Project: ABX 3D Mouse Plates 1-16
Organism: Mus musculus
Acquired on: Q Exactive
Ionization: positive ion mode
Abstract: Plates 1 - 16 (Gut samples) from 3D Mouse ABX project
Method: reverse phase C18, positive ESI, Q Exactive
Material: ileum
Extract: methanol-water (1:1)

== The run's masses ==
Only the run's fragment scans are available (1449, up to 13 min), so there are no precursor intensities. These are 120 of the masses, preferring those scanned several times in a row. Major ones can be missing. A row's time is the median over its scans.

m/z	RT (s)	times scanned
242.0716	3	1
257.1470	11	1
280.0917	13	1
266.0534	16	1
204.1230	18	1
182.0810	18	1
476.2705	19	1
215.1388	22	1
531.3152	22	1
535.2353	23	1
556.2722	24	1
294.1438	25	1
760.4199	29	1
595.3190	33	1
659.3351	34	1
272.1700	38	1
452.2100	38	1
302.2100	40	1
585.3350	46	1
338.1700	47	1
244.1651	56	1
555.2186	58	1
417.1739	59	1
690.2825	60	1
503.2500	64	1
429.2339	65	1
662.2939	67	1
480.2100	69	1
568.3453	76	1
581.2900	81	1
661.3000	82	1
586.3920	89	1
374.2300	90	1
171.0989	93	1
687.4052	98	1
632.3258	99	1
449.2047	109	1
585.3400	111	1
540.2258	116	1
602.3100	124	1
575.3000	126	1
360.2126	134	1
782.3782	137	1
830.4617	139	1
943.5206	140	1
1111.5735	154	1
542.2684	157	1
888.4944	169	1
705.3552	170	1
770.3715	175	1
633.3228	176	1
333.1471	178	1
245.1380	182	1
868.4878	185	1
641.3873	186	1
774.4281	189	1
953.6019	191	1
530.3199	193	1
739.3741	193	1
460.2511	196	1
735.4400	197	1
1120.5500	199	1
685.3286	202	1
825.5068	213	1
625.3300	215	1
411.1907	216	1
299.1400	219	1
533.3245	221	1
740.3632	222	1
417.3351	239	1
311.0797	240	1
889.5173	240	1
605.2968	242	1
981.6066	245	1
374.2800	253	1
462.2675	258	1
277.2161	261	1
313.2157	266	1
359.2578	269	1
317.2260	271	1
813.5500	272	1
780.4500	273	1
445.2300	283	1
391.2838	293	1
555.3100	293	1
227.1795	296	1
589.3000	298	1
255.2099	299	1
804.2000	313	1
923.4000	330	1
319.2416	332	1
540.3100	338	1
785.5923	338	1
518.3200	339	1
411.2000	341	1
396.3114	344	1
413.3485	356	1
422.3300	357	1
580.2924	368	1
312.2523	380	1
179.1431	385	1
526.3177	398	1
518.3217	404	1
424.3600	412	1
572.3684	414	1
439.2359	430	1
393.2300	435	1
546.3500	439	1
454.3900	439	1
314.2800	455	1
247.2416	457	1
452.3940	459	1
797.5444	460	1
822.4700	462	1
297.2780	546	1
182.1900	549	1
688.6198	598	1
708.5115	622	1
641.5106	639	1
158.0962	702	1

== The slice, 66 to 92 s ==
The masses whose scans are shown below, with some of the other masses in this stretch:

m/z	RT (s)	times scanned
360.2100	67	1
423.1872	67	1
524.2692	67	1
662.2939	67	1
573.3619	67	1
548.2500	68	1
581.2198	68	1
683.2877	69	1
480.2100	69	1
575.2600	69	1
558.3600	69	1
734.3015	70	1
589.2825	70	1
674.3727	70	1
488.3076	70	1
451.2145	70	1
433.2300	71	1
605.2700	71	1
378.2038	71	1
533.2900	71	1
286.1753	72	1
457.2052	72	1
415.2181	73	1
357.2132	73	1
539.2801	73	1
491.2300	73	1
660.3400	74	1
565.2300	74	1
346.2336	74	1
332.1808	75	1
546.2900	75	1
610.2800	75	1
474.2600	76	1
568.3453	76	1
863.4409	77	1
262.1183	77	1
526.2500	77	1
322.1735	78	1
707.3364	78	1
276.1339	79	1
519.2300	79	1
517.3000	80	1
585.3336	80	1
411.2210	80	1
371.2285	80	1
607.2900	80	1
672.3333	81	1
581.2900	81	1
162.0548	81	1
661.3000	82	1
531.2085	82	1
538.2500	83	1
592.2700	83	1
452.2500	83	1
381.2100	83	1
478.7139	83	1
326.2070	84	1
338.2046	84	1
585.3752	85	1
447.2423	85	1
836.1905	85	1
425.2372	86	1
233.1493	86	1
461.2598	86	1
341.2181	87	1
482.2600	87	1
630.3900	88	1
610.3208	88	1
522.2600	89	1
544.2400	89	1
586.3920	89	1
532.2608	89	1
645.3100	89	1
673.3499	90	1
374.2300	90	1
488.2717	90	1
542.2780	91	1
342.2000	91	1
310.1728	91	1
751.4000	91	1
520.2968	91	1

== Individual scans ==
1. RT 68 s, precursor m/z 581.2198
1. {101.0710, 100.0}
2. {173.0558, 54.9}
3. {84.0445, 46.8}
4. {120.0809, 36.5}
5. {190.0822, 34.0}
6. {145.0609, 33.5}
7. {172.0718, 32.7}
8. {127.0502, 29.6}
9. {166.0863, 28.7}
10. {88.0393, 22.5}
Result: Likely formula C24H32N6O11 ([M+H]+, ion C24H33N6O11+).
Peaks: 84.0445 C4H6NO+ | 88.0393 C3H6NO2+ | 101.0710 C4H9N2O+ | 120.0809 C8H10N+ | 127.0502 C5H7N2O2+ | 145.0609 C5H9N2O3+ | 166.0863 C9H12NO2+ | 172.0718 C6H10N3O3+ | 173.0558 C6H9N2O4+ | 190.0822 C6H12N3O4+
Chance of each structure for C24H32N6O11 [M+H]+: NC(=O)CCC(NC(=O)CNC(=O)C(N)CC(=O)O)C(=O)NC(CC(=O)O)C(=O)NC(Cc1ccccc1)C(=O)O (in silico): 0.21 | something else: 0.79

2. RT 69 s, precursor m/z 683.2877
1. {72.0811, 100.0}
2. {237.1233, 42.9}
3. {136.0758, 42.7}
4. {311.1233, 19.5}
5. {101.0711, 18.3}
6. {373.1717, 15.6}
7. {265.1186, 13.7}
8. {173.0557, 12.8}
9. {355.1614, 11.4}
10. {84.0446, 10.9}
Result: Likely formula C29H42N6O13 ([M+H]+, ion C29H43N6O13+).
Peaks: 72.0811 C4H10N+ | 84.0446 C4H6NO+ | 101.0711 C4H9N2O+ | 136.0758 C8H10NO+ | 173.0557 C6H9N2O4+ | 237.1233 C12H17N2O3+ | 311.1233 C14H19N2O6+

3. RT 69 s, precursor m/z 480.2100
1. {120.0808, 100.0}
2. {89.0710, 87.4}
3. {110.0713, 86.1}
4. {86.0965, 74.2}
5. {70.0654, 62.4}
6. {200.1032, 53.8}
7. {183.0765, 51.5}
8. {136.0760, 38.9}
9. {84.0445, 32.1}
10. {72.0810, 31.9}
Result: Likely formula C21H29N5O8 ([M+H]+, ion C21H30N5O8+).
Peaks: 70.0654 C4H8N+ | 72.0810 C4H10N+ | 84.0445 C4H6NO+ | 86.0965 C5H12N+ | 89.0710 C3H9N2O+ | 110.0713 C5H8N3+ | 120.0808 C8H10N+ | 136.0760 C8H10NO+ | 183.0765 C8H11N2O3+ | 200.1032 C8H14N3O3+
Chance of each structure for C21H29N5O8 [M+H]+: CC(N)C(=O)NC(CCC(N)=O)C(=O)NC(CC(=O)O)C(=O)NC(Cc1ccccc1)C(=O)O (in silico): 0.23 | something else: 0.77

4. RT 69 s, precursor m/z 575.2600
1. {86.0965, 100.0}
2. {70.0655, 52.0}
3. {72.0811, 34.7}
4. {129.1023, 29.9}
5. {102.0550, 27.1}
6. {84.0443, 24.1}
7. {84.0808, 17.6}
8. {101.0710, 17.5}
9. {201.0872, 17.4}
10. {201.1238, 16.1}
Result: Small ions: 102.0550 C4H8NO2+, 101.0710 C4H9N2O+, 86.0965 C5H12N+, 84.0808 C5H10N+, 84.0443 C4H6NO+, 72.0811 C4H10N+, 70.0655 C4H8N+. Candidate ion formulas, none certain: C29H39N2O10+, score 0.17. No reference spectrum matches.

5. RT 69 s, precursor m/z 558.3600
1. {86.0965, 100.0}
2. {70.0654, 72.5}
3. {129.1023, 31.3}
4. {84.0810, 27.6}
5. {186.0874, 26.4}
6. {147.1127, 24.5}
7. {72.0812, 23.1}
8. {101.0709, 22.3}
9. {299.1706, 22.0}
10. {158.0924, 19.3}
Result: Ion formula probably C25H48N7O7+.
Peaks: 70.0654 C4H8N+ | 72.0812 C4H10N+ | 84.0810 C5H10N+ | 86.0965 C5H12N+ | 101.0709 C4H9N2O+ | 147.1127 C6H15N2O2+ | 158.0924 C6H12N3O2+ | 186.0874 C7H12N3O3+ | 299.1706 C13H23N4O4+
Chance of each structure for C25H47N7O7 [M+H]+: CC(C)CC(NC(=O)C(N)C(C)C)C(=O)NC(C)C(=O)NC(CCC(N)=O)C(=O)NC(CCCCN)C(=O)O: 0.14 | CC(C)CC(NC(=O)C(NC(=O)C(C)NC(=O)C(N)CCC(N)=O)C(C)C)C(=O)NC(CCCCN)C(=O)O (in silico): 0.06 | CC(C)CC(NC(=O)C(N)CCC(N)=O)C(=O)NC(C)C(=O)NC(C(=O)NC(CCCCN)C(=O)O)C(C)C: 0.04 | something else: 0.76

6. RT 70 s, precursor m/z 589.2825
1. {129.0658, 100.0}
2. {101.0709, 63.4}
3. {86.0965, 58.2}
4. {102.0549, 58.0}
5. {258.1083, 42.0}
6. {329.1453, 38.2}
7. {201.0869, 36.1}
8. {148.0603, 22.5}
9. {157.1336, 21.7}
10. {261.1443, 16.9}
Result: Likely formula C24H40N6O11 ([M+H]+, ion C24H41N6O11+).
Peaks: 86.0965 C5H12N+ | 101.0709 C4H9N2O+ | 102.0549 C4H8NO2+ | 129.0658 C5H9N2O2+ | 148.0603 C5H10NO4+ | 157.1336 C8H17N2O+ | 201.0869 C8H13N2O4+ | 258.1083 C10H16N3O5+ | 261.1443 C11H21N2O5+

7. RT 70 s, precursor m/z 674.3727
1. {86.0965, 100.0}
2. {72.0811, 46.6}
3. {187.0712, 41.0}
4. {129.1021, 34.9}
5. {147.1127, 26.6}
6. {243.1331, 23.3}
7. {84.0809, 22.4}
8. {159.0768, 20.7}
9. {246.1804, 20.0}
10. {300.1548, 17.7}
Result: Small ions: 159.0768 C6H11N2O3+, 147.1127 C6H15N2O2+, 86.0965 C5H12N+, 84.0809 C5H10N+, 72.0811 C4H10N+. No formula scored well. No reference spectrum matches.

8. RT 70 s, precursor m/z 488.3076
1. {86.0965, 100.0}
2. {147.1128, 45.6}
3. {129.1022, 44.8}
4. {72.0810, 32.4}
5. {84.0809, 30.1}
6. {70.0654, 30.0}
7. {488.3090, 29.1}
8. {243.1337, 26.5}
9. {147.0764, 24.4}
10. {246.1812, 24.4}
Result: Likely formula C22H41N5O7 ([M+H]+, ion C22H42N5O7+).
Peaks: 70.0654 C4H8N+ | 72.0810 C4H10N+ | 84.0809 C5H10N+ | 86.0965 C5H12N+ | 147.0764 C5H11N2O3+ | 147.1128 C6H15N2O2+ | 243.1337 C11H19N2O4+ | 246.1812 C11H24N3O3+ | 488.3090 C22H42N5O7+ precursor
Chance of each structure for C22H41N5O7 [M+H]+: CC(C)CC(NC(=O)C(N)CCC(=O)O)C(=O)NC(C(=O)NC(CCCCN)C(=O)O)C(C)C (in silico): 0.05 | CCC(C)C(NC(=O)C(N)CCC(=O)O)C(=O)NC(C(=O)NC(CCCCN)C(=O)O)C(C)C (in silico): 0.03 | CC(C)CC(N)C(=O)NC(CCC(=O)O)C(=O)NC(C(=O)NC(CCCCN)C(=O)O)C(C)C (in silico): 0.03 | something else: 0.89

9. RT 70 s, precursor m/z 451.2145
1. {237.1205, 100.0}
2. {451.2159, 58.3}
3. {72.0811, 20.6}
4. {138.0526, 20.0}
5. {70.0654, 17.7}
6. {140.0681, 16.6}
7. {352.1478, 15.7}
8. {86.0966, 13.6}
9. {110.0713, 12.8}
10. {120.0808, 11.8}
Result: Likely formula C19H32N4O7 ([M+Na]+, ion C19H32N4NaO7+).
Peaks: 70.0654 C4H8N+ | 72.0811 C4H10N+ | 86.0966 C5H12N+ | 110.0713 C5H8N3+ | 120.0808 C8H10N+ | 138.0526 C5H9NNaO2+ | 140.0681 C5H11NNaO2+ | 237.1205 C10H18N2NaO3+ | 352.1478 C14H23N3NaO6+ | 451.2159 C19H32N4NaO7+ precursor
Chance of each structure for C19H32N4O7 [M+Na]+: CC(C)C(N)C(=O)NC(CC(=O)O)C(=O)N1CCCC1C(=O)NC(C(=O)O)C(C)C (in silico): 0.14 | something else: 0.86

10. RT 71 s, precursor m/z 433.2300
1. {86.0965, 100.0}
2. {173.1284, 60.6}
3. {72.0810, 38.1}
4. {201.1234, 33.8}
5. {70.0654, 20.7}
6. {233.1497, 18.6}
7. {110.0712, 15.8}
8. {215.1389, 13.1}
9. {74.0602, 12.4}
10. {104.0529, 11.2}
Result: Likely formula C18H32N4O8 ([M+H]+, ion C18H33N4O8+).
Peaks: 70.0654 C4H8N+ | 72.0810 C4H10N+ | 74.0602 C3H8NO+ | 86.0965 C5H12N+ | 110.0712 C5H8N3+ | 173.1284 C8H17N2O2+ | 201.1234 C9H17N2O3+ | 215.1389 C10H19N2O3+ | 233.1497 C10H21N2O4+

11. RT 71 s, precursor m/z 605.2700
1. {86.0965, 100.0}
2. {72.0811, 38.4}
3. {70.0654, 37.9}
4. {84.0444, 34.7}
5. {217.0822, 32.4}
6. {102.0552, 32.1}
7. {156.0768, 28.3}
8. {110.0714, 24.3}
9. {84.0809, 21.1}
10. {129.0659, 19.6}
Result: Small ions: 156.0768 C6H10N3O2+, 129.0659 C5H9N2O2+, 110.0714 C5H8N3+, 102.0552 C4H8NO2+, 86.0965 C5H12N+, 84.0809 C5H10N+, 84.0444 C4H6NO+, 72.0811 C4H10N+, 70.0654 C4H8N+. No formula scored well. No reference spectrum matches.

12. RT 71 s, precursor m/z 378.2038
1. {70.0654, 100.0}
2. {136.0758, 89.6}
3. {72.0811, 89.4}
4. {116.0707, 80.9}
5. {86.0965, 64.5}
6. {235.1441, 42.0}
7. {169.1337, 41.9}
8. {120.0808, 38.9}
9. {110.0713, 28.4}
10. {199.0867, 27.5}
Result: Tentatively Val-Tyr-Pro, CC(C)C(N)C(=O)NC(Cc1ccc(O)cc1)C(=O)N1CCCC1C(=O)O or a related isomer (C19H27N3O5, [M+H]+).
Peaks: 70.0654 C4H8N+ | 72.0811 C4H10N+ | 86.0965 C5H12N+ | 110.0713 C5H8N3+ | 116.0707 C5H10NO2+ | 120.0808 C8H10N+ | 136.0758 C8H10NO+ | 169.1337 C9H17N2O+ | 199.0867 C12H11N2O+ | 235.1441 C13H19N2O2+
Chance of each structure for C19H27N3O5 [M+H]+: Val-Tyr-Pro, CC(C)C(N)C(=O)NC(Cc1ccc(O)cc1)C(=O)N1CCCC1C(=O)O: 0.25 | Tyr-Val-Pro, CC(C)C(NC(=O)C(N)Cc1ccc(O)cc1)C(=O)N1CCCC1C(=O)O: 0.21 | something else: 0.54

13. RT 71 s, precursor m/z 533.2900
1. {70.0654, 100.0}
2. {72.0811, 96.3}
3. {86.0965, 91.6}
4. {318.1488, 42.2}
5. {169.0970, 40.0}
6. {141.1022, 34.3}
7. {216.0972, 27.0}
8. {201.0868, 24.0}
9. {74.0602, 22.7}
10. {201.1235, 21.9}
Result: Ion formula probably C22H41N6O9+. This ion alone may not settle the call.
Peaks: 70.0654 C4H8N+ | 72.0811 C4H10N+ | 74.0602 C3H8NO+ | 86.0965 C5H12N+ | 141.1022 C7H13N2O+ | 169.0970 C8H13N2O2+ | 201.0868 C8H13N2O4+ | 201.1235 C9H17N2O3+ | 216.0972 C8H14N3O4+

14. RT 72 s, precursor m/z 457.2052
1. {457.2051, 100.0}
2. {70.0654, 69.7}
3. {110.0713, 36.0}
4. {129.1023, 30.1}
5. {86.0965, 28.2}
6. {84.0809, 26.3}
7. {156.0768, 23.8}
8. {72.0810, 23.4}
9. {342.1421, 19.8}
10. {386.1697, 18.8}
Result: Likely formula C21H30N4O6 ([M+Na]+, ion C21H30N4NaO6+).
Peaks: 70.0654 C4H8N+ | 72.0810 C4H10N+ | 84.0809 C5H10N+ | 86.0965 C5H12N+ | 110.0713 C5H8N3+ | 156.0768 C6H10N3O2+ | 342.1421 C16H21N3NaO4+ | 457.2051 C21H30N4NaO6+ precursor
Chance of each structure for C21H30N4O6 [M+Na]+: CC(NC(=O)C1CCCN1C(=O)C(NC(=O)C(N)Cc1ccccc1)C(C)O)C(=O)O (in silico): 0.08 | CC(NC(=O)C1CCCN1C(=O)C(Cc1ccccc1)NC(=O)C(N)C(C)O)C(=O)O (in silico): 0.05 | something else: 0.87

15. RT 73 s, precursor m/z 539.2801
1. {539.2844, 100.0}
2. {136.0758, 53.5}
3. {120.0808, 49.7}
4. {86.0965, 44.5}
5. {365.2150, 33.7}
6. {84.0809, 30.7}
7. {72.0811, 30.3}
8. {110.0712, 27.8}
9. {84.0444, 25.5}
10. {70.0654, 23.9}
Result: Small ions: 136.0758 C8H10NO+, 120.0808 C8H10N+, 110.0712 C5H8N3+, 86.0965 C5H12N+, 84.0809 C5H10N+, 84.0444 C4H6NO+, 72.0811 C4H10N+, 70.0654 C4H8N+. No formula scored well. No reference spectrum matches.

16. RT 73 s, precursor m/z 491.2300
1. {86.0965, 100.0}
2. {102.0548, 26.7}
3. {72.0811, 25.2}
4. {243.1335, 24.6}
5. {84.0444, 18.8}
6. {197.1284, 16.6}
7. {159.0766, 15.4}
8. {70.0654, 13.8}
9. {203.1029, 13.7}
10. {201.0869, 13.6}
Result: Small ions: 159.0766 C6H11N2O3+, 102.0548 C4H8NO2+, 86.0965 C5H12N+, 84.0444 C4H6NO+, 72.0811 C4H10N+, 70.0654 C4H8N+. No formula scored well. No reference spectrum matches.

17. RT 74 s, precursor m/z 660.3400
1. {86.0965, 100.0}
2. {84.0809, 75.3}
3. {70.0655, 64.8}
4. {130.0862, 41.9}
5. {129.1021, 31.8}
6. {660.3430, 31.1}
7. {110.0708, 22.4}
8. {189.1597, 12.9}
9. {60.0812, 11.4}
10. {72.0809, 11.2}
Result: Small ions: 130.0862 C6H12NO2+, 110.0708 C5H8N3+, 86.0965 C5H12N+, 84.0809 C5H10N+, 72.0809 C4H10N+, 70.0655 C4H8N+, 60.0812 C3H10N+. No formula scored well. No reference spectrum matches.

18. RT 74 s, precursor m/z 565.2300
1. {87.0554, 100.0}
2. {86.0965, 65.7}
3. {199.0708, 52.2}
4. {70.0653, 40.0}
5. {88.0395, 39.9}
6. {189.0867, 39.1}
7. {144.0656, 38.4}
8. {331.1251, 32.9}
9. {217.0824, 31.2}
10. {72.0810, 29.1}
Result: Likely formula C21H36N6O10S ([M+H]+, ion C21H37N6O10S+).
Peaks: 70.0653 C4H8N+ | 72.0810 C4H10N+ | 86.0965 C5H12N+ | 87.0554 C3H7N2O+ | 88.0395 C3H6NO2+ | 144.0656 C6H10NO3+ | 189.0867 C7H13N2O4+ | 199.0708 C8H11N2O4+ | 331.1251 C12H19N4O7+

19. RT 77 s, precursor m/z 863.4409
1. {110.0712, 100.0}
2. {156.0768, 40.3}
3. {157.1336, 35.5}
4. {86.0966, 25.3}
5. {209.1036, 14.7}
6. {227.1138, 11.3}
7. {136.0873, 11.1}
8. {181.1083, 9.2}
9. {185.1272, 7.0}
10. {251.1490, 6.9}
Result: Small ions: 157.1336 C8H17N2O+, 156.0768 C6H10N3O2+, 110.0712 C5H8N3+, 86.0966 C5H12N+. No formula scored well. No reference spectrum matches.

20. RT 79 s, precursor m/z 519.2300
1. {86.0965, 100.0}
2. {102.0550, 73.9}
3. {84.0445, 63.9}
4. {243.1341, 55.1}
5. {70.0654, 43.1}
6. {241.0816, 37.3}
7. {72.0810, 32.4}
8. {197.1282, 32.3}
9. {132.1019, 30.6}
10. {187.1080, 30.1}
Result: Likely formula C21H34N4O11 ([M+H]+, ion C21H35N4O11+).
Peaks: 70.0654 C4H8N+ | 72.0810 C4H10N+ | 84.0445 C4H6NO+ | 86.0965 C5H12N+ | 102.0550 C4H8NO2+ | 132.1019 C6H14NO2+ | 187.1080 C8H15N2O3+ | 197.1282 C10H17N2O2+ | 241.0816 C10H13N2O5+ | 243.1341 C11H19N2O4+
Chance of each structure for C21H34N4O11 [M+H]+: CC(C)CC(NC(=O)C(CCC(=O)O)NC(=O)C(CCC(=O)O)NC(=O)C(N)CCC(=O)O)C(=O)O (in silico): 0.09 | CCC(C)C(NC(=O)C(CCC(=O)O)NC(=O)C(CCC(=O)O)NC(=O)C(N)CCC(=O)O)C(=O)O (in silico): 0.06 | something else: 0.85

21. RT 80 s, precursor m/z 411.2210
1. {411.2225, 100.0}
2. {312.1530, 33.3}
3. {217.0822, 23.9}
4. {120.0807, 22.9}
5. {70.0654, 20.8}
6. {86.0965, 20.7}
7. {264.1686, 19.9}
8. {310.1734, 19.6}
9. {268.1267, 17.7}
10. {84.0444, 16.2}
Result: Likely formula C17H32N4O6 ([M+Na]+, ion C17H32N4NaO6+).
Peaks: 70.0654 C4H8N+ | 84.0444 C4H6NO+ | 86.0965 C5H12N+ | 120.0807 C8H10N+ | 217.0822 C8H13N2O5+ | 264.1686 C12H23N3NaO2+ | 268.1267 C10H19N3NaO4+ | 310.1734 C13H25N3NaO4+ | 312.1530 C12H23N3NaO5+ | 411.2225 C17H32N4NaO6+ precursor

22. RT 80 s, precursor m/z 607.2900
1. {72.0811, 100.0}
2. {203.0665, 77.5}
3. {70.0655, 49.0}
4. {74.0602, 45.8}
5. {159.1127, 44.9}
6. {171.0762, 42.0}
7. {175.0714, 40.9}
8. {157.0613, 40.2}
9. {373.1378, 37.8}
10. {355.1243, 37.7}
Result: Small ions: 171.0762 C7H11N2O3+, 159.1127 C7H15N2O2+, 74.0602 C3H8NO+, 72.0811 C4H10N+, 70.0655 C4H8N+. No formula scored well. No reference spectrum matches.

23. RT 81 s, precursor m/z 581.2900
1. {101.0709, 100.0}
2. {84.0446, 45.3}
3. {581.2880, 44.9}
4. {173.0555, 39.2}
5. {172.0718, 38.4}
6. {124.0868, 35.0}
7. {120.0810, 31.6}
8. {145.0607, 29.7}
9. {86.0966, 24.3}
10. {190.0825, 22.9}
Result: Ion formula probably C24H42N6NaO9+. This ion alone may not settle the call.
Peaks: 84.0446 C4H6NO+ | 86.0966 C5H12N+ | 101.0709 C4H9N2O+ | 120.0810 C8H10N+ | 124.0868 C6H10N3+ | 145.0607 C5H9N2O3+ | 172.0718 C6H10N3O3+ | 190.0825 C6H12N3O4+ | 581.2880 C24H42N6NaO9+ precursor

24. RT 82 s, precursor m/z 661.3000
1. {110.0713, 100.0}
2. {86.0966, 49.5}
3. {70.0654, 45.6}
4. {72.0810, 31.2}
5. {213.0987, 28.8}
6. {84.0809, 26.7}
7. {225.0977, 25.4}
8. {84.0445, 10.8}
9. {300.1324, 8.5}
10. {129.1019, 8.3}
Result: Small ions: 110.0713 C5H8N3+, 86.0966 C5H12N+, 84.0809 C5H10N+, 84.0445 C4H6NO+, 72.0810 C4H10N+, 70.0654 C4H8N+. No formula scored well. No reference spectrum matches.

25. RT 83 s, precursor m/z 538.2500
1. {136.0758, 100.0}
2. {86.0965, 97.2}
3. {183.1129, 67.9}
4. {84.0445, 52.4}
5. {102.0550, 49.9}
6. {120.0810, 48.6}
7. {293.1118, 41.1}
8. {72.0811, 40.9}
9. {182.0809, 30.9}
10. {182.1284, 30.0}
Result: Likely formula C24H35N5O9 ([M+H]+, ion C24H36N5O9+).
Peaks: 72.0811 C4H10N+ | 84.0445 C4H6NO+ | 86.0965 C5H12N+ | 102.0550 C4H8NO2+ | 120.0810 C8H10N+ | 136.0758 C8H10NO+ | 182.0809 C9H12NO3+ | 182.1284 C9H16N3O+ | 183.1129 C9H15N2O2+

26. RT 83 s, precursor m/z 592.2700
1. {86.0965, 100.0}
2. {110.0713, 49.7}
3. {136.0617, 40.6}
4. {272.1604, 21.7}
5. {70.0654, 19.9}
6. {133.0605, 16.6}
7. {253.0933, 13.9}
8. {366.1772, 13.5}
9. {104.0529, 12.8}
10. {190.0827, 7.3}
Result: Small ions: 136.0617 C5H6N5+, 110.0713 C5H8N3+, 86.0965 C5H12N+, 70.0654 C4H8N+. No formula scored well. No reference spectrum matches.

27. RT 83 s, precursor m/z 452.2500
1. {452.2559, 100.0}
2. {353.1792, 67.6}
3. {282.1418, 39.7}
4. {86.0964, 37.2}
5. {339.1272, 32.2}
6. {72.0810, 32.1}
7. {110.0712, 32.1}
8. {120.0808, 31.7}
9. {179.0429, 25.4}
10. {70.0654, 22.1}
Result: Small ions: 120.0808 C8H10N+, 110.0712 C5H8N3+, 86.0964 C5H12N+, 72.0810 C4H10N+, 70.0654 C4H8N+. No formula scored well. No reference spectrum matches.

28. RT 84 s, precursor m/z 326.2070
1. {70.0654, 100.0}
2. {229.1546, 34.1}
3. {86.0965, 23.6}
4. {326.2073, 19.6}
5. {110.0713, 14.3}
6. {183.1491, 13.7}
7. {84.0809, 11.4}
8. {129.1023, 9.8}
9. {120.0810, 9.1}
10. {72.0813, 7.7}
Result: Likely formula C16H27N3O4 ([M+H]+, ion C16H28N3O4+).
Peaks: 70.0654 C4H8N+ | 72.0813 C4H10N+ | 84.0809 C5H10N+ | 86.0965 C5H12N+ | 110.0713 C5H8N3+ | 120.0810 C8H10N+ | 183.1491 C10H19N2O+ | 229.1546 C11H21N2O3+ | 326.2073 C16H28N3O4+ precursor
Chance of each structure for C16H27N3O4 [M+H]+: Pro-Ile-Pro, CCC(C)C(NC(=O)C1CCCN1)C(=O)N1CCCC1C(=O)O: 0.15 | Ile-Pro-Pro, CCC(C)C(N)C(=O)N1CCCC1C(=O)N1CCCC1C(=O)O: 0.08 | Pro-Leu-Pro, CC(C)CC(NC(=O)C1CCCN1)C(=O)N1CCCC1C(=O)O: 0.07 | something else: 0.70

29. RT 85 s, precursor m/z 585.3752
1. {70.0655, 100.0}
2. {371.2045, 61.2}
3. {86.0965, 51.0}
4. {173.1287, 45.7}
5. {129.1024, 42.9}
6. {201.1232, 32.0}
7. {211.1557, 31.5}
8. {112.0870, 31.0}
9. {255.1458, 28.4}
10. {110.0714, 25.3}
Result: Likely formula C26H48N8O7 ([M+H]+, ion C26H49N8O7+).
Peaks: 70.0655 C4H8N+ | 86.0965 C5H12N+ | 110.0714 C5H8N3+ | 112.0870 C5H10N3+ | 173.1287 C8H17N2O2+ | 201.1232 C9H17N2O3+ | 211.1557 C10H19N4O+ | 255.1458 C11H19N4O3+ | 371.2045 C15H27N6O5+

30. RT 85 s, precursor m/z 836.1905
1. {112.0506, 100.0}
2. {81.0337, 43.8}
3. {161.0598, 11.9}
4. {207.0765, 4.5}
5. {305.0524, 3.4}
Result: Ion formula probably C29H40N7O18P2+.
Peaks: 81.0337 C5H5O+ | 112.0506 C4H6N3O+
Chance of each structure for C29H39N7O18P2 [M+H]+: Cc1cn(C2CC(O)C(COP(=O)(O)OC3CC(n4ccc(N)nc4=O)OC3COP(=O)(O)OC3CC(n4cc(C)c(=O)[nH]c4=O)OC3CO)O2)c(=O)[nH]c1=O: 0.23 | Cc1cn(C2CC(OP(=O)(O)OCC3OC(n4cc(C)c(=O)[nH]c4=O)CC3OP(=O)(O)OCC3OC(n4ccc(N)nc4=O)CC3O)C(CO)O2)c(=O)[nH]c1=O: 0.20 | Cc1cn(C2CC(O)C(COP(=O)(O)OC3CC(n4cc(C)c(=O)[nH]c4=O)OC3COP(=O)(O)OC3CC(n4ccc(N)nc4=O)OC3CO)O2)c(=O)[nH]c1=O (in silico): 0.03 | something else: 0.54

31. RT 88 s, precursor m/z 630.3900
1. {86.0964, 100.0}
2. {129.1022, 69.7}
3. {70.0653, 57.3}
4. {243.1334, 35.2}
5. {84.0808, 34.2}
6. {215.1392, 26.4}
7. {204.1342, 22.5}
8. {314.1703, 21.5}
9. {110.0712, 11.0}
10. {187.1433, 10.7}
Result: Small ions: 110.0712 C5H8N3+, 86.0964 C5H12N+, 84.0808 C5H10N+, 70.0653 C4H8N+. Candidate ion formulas, none certain: C38H52N3O5+, score 0.15. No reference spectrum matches.

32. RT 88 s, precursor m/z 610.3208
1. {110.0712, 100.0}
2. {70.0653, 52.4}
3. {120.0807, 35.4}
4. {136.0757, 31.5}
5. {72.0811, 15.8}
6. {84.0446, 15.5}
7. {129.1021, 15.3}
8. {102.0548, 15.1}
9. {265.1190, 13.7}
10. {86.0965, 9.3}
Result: Small ions: 136.0757 C8H10NO+, 120.0807 C8H10N+, 110.0712 C5H8N3+, 102.0548 C4H8NO2+, 86.0965 C5H12N+, 84.0446 C4H6NO+, 72.0811 C4H10N+, 70.0653 C4H8N+. No formula scored well. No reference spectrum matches.

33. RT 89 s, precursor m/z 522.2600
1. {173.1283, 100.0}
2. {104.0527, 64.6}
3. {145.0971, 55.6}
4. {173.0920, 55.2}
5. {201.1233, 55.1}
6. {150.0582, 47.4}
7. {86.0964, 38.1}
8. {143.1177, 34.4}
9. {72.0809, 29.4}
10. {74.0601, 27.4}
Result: Likely formula C21H39N5O8S ([M+H]+, ion C21H40N5O8S+).
Peaks: 72.0809 C4H10N+ | 74.0601 C3H8NO+ | 86.0964 C5H12N+ | 104.0527 C4H10NS+ | 143.1177 C7H15N2O+ | 145.0971 C6H13N2O2+ | 150.0582 C5H12NO2S+ | 173.0920 C7H13N2O3+ | 173.1283 C8H17N2O2+ | 201.1233 C9H17N2O3+

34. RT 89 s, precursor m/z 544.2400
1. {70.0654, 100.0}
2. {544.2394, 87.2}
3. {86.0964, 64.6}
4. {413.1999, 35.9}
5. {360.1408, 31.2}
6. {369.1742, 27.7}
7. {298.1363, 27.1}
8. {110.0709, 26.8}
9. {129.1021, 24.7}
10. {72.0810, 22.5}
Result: Elutes with scan 33, and the two masses fit one molecule, C21H39N5O8S, as [M+H]+ there and [M+Na]+ here. The ion is then C21H39N5NaO8S+.
Peaks: 70.0654 C4H8N+ | 72.0810 C4H10N+ | 86.0964 C5H12N+ | 110.0709 C5H8N3+ | 544.2394 C21H39N5NaO8S+ precursor

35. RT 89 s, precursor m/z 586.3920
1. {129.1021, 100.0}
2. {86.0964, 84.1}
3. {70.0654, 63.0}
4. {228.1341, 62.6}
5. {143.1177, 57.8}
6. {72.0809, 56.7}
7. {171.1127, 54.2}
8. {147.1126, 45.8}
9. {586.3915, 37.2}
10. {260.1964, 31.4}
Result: Tentatively CCC(C)C(NC(=O)C(CC(C)C)NC(=O)CNC(=O)C(N)C(C)C)C(=O)NCC(=O)NC(CCCCN)C(=O)O or a related isomer (C27H51N7O7, [M+H]+).
Peaks: 70.0654 C4H8N+ | 72.0809 C4H10N+ | 86.0964 C5H12N+ | 143.1177 C7H15N2O+ | 147.1126 C6H15N2O2+ | 171.1127 C8H15N2O2+ | 228.1341 C10H18N3O3+ | 260.1964 C12H26N3O3+ | 586.3915 C27H52N7O7+ precursor

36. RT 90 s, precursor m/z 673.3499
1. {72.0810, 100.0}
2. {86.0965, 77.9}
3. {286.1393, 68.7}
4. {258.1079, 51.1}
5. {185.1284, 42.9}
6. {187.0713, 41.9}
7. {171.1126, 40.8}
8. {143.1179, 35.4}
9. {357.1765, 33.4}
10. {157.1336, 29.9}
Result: Small ions: 157.1336 C8H17N2O+, 143.1179 C7H15N2O+, 86.0965 C5H12N+, 72.0810 C4H10N+. No formula scored well. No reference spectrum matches.

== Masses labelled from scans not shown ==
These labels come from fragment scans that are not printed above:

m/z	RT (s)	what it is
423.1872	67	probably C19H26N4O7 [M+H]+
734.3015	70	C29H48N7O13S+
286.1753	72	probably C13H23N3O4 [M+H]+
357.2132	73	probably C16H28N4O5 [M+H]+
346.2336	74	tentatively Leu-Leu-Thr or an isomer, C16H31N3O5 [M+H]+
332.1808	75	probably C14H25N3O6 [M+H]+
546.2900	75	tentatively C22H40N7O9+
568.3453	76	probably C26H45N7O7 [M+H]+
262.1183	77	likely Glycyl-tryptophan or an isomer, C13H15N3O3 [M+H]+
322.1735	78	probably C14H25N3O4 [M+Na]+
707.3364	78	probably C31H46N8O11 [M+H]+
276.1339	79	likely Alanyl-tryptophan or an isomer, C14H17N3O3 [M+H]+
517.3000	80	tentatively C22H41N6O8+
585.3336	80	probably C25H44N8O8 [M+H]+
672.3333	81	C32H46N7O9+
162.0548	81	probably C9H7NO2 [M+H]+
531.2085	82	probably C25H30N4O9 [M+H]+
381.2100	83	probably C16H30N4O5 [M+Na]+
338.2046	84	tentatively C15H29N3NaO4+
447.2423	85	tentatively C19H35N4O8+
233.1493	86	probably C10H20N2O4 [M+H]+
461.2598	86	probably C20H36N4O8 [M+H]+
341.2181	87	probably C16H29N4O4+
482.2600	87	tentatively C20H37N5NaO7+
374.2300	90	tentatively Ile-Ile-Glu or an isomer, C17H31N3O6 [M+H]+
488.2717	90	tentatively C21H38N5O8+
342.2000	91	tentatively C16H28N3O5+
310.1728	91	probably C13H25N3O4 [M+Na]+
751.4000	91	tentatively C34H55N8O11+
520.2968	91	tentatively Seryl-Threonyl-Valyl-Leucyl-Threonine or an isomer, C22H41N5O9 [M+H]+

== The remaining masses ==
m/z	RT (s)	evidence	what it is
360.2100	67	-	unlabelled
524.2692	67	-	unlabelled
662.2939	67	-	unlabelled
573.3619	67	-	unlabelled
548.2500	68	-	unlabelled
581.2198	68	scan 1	probably C24H32N6O11 [M+H]+
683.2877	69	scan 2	probably C29H42N6O13 [M+H]+
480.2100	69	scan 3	probably C21H29N5O8 [M+H]+
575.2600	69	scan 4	unlabelled
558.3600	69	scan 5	tentatively C25H48N7O7+
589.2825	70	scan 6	probably C24H40N6O11 [M+H]+
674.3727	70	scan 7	unlabelled
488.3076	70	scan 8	probably C22H41N5O7 [M+H]+
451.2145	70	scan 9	probably C19H32N4O7 [M+Na]+
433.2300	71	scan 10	probably C18H32N4O8 [M+H]+
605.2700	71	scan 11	unlabelled
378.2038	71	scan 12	tentatively Val-Tyr-Pro or an isomer, C19H27N3O5 [M+H]+
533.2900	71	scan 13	tentatively C22H41N6O9+
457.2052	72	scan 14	probably C21H30N4O6 [M+Na]+
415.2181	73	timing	probably [M+H-H2O]+ of the molecule that gives 433.2300 (C18H32N4O8)
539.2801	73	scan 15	unlabelled
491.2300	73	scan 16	unlabelled
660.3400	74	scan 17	unlabelled
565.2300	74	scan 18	probably C21H36N6O10S [M+H]+
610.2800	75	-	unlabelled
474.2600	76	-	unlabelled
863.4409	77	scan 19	unlabelled
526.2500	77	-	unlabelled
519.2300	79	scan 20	probably C21H34N4O11 [M+H]+
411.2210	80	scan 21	probably C17H32N4O6 [M+Na]+
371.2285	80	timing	probably [M+H-H2O]+ of the molecule that gives 411.2210 (C17H32N4O6)
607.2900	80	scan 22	unlabelled
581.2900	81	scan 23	tentatively C24H42N6NaO9+
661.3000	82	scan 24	unlabelled
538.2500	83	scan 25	probably C24H35N5O9 [M+H]+
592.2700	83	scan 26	unlabelled
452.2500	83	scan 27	unlabelled
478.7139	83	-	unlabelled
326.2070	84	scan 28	probably C16H27N3O4 [M+H]+
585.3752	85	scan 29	probably C26H48N8O7 [M+H]+
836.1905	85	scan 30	tentatively C29H40N7O18P2+
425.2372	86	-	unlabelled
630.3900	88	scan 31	unlabelled
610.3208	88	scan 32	unlabelled
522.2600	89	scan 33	probably C21H39N5O8S [M+H]+
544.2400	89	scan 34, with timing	probably [M+Na]+ of the molecule that gives 522.2600 (C21H39N5O8S)
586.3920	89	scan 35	tentatively CCC(C)C(NC(=O)C(CC(C)C)NC(=O)CNC(=O)C(N)C(C)C)C(=O)NCC(=O)NC(CCCCN)C(=O)O or an isomer, C27H51N7O7 [M+H]+
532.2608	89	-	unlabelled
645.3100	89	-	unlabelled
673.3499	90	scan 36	unlabelled
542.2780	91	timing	probably [M+Na]+ of the molecule that gives 520.2968 (tentatively Seryl-Threonyl-Valyl-Leucyl-Threonine or an isomer)

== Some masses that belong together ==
- At 71 s, 2 masses probably come from one molecule, C18H32N4O8: 433.2300 [M+H]+ and 415.2181 [M+H-H2O]+.
- At 80 s, 2 masses probably come from one molecule, C17H32N4O6: 411.2210 [M+Na]+ and 371.2285 [M+H-H2O]+.
- At 89 s, 2 masses probably come from one molecule, C21H39N5O8S: 522.2600 [M+H]+ and 544.2400 [M+Na]+.
- At 91 s, 2 masses probably come from one molecule, tentatively Seryl-Threonyl-Valyl-Leucyl-Threonine or an isomer (C22H41N5O9): 520.2968 [M+H]+ and 542.2780 [M+Na]+.